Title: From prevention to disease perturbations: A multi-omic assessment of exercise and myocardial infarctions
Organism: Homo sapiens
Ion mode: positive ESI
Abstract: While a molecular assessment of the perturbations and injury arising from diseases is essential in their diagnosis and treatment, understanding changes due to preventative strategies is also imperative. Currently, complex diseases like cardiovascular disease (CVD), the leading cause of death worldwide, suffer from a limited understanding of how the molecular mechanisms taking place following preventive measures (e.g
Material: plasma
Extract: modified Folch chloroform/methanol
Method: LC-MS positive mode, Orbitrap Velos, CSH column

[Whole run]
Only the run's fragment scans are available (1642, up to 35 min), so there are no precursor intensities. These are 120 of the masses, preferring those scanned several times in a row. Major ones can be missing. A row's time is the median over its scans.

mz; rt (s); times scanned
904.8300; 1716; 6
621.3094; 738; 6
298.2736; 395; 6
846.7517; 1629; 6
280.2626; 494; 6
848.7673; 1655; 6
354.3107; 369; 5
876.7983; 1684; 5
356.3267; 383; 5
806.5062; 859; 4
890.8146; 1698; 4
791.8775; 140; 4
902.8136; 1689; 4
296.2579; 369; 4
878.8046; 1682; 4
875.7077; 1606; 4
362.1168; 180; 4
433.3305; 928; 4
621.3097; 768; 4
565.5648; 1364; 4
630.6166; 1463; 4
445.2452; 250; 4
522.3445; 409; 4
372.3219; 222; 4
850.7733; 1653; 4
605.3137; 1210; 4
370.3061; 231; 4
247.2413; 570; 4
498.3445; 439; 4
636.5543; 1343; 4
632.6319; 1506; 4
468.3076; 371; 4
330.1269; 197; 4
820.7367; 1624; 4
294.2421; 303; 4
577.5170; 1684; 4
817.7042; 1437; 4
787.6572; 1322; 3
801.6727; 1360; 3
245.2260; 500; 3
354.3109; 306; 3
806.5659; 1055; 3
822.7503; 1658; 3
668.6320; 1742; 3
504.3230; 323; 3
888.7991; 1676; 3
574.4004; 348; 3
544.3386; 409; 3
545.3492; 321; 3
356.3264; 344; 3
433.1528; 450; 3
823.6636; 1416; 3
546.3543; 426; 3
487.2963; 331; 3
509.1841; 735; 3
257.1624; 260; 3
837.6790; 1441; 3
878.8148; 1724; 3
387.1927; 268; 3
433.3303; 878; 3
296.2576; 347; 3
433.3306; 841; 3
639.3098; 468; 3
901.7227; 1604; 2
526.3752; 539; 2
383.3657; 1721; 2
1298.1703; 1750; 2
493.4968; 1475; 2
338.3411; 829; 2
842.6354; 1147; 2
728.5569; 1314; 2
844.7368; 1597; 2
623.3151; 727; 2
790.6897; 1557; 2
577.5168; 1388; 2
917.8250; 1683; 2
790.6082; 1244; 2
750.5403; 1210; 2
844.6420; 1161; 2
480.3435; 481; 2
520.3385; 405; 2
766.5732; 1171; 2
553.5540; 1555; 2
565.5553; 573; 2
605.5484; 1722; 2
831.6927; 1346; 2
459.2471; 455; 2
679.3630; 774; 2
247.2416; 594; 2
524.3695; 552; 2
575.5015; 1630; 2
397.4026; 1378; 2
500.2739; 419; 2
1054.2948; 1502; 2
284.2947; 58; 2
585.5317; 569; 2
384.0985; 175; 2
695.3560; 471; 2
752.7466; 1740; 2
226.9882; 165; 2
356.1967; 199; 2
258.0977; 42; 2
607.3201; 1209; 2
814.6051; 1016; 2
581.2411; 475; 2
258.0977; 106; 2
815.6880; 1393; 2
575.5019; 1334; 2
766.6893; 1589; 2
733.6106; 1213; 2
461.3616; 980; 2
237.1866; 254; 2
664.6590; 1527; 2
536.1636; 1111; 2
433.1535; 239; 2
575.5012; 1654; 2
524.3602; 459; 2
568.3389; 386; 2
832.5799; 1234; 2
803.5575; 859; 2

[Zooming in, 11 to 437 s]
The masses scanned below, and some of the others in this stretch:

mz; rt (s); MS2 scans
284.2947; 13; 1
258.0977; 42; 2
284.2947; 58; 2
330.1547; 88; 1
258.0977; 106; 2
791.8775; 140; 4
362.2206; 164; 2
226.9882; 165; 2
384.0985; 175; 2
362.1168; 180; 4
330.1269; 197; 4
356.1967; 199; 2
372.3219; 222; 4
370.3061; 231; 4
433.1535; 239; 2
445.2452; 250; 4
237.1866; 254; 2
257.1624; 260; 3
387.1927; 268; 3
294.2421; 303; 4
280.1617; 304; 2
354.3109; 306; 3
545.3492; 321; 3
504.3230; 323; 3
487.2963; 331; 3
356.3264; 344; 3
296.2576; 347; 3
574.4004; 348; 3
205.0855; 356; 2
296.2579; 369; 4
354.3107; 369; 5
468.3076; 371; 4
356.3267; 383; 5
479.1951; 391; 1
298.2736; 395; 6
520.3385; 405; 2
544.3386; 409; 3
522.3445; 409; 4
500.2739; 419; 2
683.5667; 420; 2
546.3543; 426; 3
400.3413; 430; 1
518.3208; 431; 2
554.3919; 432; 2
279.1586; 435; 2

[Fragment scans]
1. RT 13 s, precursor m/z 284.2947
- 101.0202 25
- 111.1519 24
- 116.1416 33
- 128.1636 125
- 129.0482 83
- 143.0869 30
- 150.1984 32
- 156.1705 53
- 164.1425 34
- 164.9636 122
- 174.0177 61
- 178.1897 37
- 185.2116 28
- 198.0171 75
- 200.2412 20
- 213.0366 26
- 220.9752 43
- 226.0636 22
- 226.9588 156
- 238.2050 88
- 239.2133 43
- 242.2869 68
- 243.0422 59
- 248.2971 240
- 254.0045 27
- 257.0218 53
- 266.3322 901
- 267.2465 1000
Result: Tentative composition C18H38NO+.

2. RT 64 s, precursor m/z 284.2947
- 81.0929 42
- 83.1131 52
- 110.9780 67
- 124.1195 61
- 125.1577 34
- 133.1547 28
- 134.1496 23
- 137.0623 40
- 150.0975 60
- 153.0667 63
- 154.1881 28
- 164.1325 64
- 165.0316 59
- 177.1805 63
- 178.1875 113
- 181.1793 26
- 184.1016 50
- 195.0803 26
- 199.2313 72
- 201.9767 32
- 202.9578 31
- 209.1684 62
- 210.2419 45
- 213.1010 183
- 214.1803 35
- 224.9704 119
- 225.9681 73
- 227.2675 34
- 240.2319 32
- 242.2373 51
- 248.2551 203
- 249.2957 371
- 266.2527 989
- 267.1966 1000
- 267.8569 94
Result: Tentative composition C18H38NO+. Some main peaks are unassigned, so the spectrum may be mixed.

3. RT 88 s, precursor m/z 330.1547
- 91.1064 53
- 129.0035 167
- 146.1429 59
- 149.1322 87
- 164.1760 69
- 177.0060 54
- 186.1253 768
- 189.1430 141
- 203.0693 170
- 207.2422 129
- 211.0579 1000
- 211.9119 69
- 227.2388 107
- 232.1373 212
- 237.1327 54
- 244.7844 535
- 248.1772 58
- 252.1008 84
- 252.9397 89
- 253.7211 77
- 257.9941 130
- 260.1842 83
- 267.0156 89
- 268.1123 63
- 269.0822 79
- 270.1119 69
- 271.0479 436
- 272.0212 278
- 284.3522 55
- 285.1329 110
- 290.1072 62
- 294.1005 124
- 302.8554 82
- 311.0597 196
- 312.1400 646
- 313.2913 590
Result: Losses from the precursor: CH3NO to 285.1329.

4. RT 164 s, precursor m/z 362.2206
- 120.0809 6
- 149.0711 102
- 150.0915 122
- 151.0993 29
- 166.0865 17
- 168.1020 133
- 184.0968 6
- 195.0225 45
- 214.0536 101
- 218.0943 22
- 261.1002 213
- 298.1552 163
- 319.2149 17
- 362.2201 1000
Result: Low-mass fragments fit 150.0915 C9H12NO+.

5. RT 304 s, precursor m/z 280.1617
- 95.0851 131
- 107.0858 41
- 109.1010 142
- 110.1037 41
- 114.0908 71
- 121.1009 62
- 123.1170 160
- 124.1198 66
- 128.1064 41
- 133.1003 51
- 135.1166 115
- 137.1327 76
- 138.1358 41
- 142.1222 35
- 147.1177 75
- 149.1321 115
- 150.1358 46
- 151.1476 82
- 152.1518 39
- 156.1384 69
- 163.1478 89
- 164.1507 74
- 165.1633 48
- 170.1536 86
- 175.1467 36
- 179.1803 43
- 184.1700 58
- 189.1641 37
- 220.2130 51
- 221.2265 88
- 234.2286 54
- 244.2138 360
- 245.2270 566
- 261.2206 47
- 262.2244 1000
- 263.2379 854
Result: Low-mass fragments fit 156.1384 C9H18NO+, 123.1170 C9H15+, 121.1009 C9H13+, 109.1010 C8H13+, 95.0851 C7H11+.

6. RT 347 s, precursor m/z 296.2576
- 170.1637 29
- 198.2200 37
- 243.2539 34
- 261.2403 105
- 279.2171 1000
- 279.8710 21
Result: Ion formula C18H34NO2+; adduct and structure open. A better scan would help confirm this.

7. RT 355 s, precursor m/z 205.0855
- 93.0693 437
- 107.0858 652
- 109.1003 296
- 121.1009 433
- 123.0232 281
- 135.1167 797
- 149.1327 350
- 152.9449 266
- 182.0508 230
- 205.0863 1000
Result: Ion formula C12H13O3+; adduct and structure open.

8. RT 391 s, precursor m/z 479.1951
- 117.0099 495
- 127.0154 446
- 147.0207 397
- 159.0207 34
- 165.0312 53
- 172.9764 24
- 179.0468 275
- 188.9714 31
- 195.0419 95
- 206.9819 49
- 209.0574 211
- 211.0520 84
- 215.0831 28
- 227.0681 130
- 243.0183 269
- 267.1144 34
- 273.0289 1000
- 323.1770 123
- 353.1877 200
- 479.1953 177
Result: Likely formula C21H36O8P2 ([M+H]+, ion C21H37O8P2+).
Possible structures for C21H36O8P2 [M+H]+ (probability):
- COP(=O)(OC)OCC1(CO)COP(Oc2ccc(C(C)(C)C)cc2C(C)(C)C)OC1 (in silico) (13%)
- not listed (87%)
Fragment ions:
- 127.0154 = C2H8O4P+
- 147.0207 = C5H8O3P+
- 165.0312 = C5H10O4P+
- 179.0468 = C6H12O4P+
- 195.0419 = C6H12O5P+
- 206.9819 = C2H9O7P2+
- 209.0574 = C7H14O5P+
- 211.0520 = C10H12O3P+
- 243.0183 = C6H13O6P2+
- 273.0289 = C7H15O7P2+
- 323.1770 = C18H28O3P+
- 353.1877 = C19H30O4P+
- 479.1953 = precursor

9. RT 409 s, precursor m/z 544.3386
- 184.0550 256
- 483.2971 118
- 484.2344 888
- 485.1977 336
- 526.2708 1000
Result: Ion formula C28H51NO7P+; adduct and structure open. A better scan would help confirm this. Some main peaks are unassigned, so the spectrum may be mixed.

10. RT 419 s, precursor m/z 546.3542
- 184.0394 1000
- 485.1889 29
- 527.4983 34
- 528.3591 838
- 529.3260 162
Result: Tentative composition C28H53NO7P+. Class: Glycerophospholipids. A better scan would help confirm this.
Fragment ions:
- 184.0394 = C11H6NO2+

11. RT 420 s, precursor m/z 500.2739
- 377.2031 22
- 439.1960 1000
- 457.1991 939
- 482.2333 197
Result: Ion formula C23H44NNaO7P+; adduct and structure open. A better scan would help confirm this. Some main peaks are unassigned, so the spectrum may be mixed.

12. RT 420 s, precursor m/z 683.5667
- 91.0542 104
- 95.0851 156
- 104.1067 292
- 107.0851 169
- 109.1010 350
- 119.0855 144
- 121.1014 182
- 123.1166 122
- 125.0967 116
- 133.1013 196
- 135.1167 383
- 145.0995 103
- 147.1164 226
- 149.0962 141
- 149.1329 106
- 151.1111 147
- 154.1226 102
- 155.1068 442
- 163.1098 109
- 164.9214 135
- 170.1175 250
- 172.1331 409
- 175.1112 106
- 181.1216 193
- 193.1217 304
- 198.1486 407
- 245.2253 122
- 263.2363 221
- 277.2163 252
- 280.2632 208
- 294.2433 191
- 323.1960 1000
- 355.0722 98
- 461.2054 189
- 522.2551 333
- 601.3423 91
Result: Low-mass fragments fit 172.1331 C9H18NO2+, 170.1175 C9H16NO2+, 155.1068 C9H15O2+, 154.1226 C9H16NO+, 149.1329 C11H17+, 149.0962 C10H13O+, 147.1164 C11H15+, 135.1167 C10H15+, 133.1013 C10H13+, 125.0967 C8H13O+, 123.1166 C9H15+, 121.1014 C9H13+, 119.0855 C9H11+, 109.1010 C8H13+, 107.0851 C8H11+, 104.1067 C5H14NO+, 95.0851 C7H11+, 91.0542 C7H7+. Possible markers: 104.1067 (choline).

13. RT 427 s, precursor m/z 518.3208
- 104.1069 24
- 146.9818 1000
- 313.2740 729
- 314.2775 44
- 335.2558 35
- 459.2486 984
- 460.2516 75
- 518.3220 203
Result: A weak lead: LPC 16:0, C24H50NO7P, [M+Na]+.
Fragment ions:
- 146.9818 = C2H5NaO4P+
- 313.2740 = C19H37O3+
- 459.2486 = C21H41NaO7P+ (loss of C3H9N)
- 518.3220 = precursor

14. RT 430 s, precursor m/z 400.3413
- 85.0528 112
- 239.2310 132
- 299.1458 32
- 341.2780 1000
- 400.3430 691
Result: Tentative composition C23H46NO4+. Some main peaks are unassigned, so the spectrum may be mixed.

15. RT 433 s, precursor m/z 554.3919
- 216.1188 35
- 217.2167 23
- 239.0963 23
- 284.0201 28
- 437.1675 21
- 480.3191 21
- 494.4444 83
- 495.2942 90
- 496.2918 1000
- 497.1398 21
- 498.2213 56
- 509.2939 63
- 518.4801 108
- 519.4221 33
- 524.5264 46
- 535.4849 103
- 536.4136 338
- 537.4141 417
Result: Tentative composition C26H57N3O7P+. A better scan would help confirm this. Some main peaks are unassigned, so the spectrum may be mixed.

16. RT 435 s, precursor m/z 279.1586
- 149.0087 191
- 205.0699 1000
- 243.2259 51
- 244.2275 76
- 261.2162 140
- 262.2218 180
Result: Ion formula C16H23O4+; adduct and structure open. A better scan would help confirm this. Some main peaks are unassigned, so the spectrum may be mixed.

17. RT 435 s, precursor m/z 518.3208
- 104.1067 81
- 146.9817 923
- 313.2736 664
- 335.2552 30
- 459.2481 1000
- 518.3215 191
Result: A weak lead: LPC 16:0, C24H50NO7P, [M+Na]+.
Fragment ions:
- 104.1067 = C5H14NO+
- 146.9817 = C2H5NaO4P+
- 313.2736 = C19H37O3+
- 459.2481 = C21H41NaO7P+ (loss of C3H9N)
- 518.3215 = precursor

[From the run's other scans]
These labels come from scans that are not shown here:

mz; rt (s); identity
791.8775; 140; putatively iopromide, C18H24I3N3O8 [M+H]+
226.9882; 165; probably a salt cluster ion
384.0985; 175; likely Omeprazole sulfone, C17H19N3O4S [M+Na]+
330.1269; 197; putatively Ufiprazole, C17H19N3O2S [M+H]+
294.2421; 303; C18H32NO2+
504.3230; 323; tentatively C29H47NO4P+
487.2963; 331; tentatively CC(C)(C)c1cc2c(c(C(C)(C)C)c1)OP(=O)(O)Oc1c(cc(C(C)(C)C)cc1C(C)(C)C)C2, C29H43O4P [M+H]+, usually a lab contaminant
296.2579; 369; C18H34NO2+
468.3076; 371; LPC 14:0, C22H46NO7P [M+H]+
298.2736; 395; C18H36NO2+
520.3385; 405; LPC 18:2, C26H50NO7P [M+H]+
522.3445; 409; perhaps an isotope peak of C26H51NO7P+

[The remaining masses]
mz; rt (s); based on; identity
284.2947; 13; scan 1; tentatively C18H38NO+
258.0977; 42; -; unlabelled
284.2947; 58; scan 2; tentatively C18H38NO+ (the spectrum may be mixed)
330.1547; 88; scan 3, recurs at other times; unlabelled (perhaps background, or a peak's tail)
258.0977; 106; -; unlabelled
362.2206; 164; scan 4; unlabelled
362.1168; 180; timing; probably [M+H]+ of the molecule that gives 384.0985 (likely Omeprazole sulfone)
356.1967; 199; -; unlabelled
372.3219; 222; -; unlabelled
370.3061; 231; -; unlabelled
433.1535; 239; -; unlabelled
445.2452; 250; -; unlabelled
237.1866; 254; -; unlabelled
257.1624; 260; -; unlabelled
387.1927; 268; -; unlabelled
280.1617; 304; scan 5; unlabelled
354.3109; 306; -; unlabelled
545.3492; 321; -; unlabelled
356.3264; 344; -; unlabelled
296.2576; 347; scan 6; probably C18H34NO2+
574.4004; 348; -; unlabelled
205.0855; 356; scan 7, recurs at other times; probably C12H13O3+ (perhaps background, or a peak's tail)
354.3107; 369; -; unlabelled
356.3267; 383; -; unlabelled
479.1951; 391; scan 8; probably C21H36O8P2 [M+H]+
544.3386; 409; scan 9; probably C28H51NO7P+ (the spectrum may be mixed)
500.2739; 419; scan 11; probably C23H44NNaO7P+ (the spectrum may be mixed)
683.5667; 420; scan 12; unlabelled
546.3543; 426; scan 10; tentatively C28H53NO7P+
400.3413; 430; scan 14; tentatively C23H46NO4+ (the spectrum may be mixed)
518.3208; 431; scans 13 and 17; tentatively LPC 16:0, C24H50NO7P [M+Na]+
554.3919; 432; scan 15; tentatively C26H57N3O7P+ (the spectrum may be mixed)
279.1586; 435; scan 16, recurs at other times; probably C16H23O4+ (the spectrum may be mixed) (perhaps background, or a peak's tail)

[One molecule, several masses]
- At 175 s, 2 masses probably come from one molecule, likely Omeprazole sulfone (C17H19N3O4S): 384.0985 [M+Na]+ and 362.1168 [M+H]+.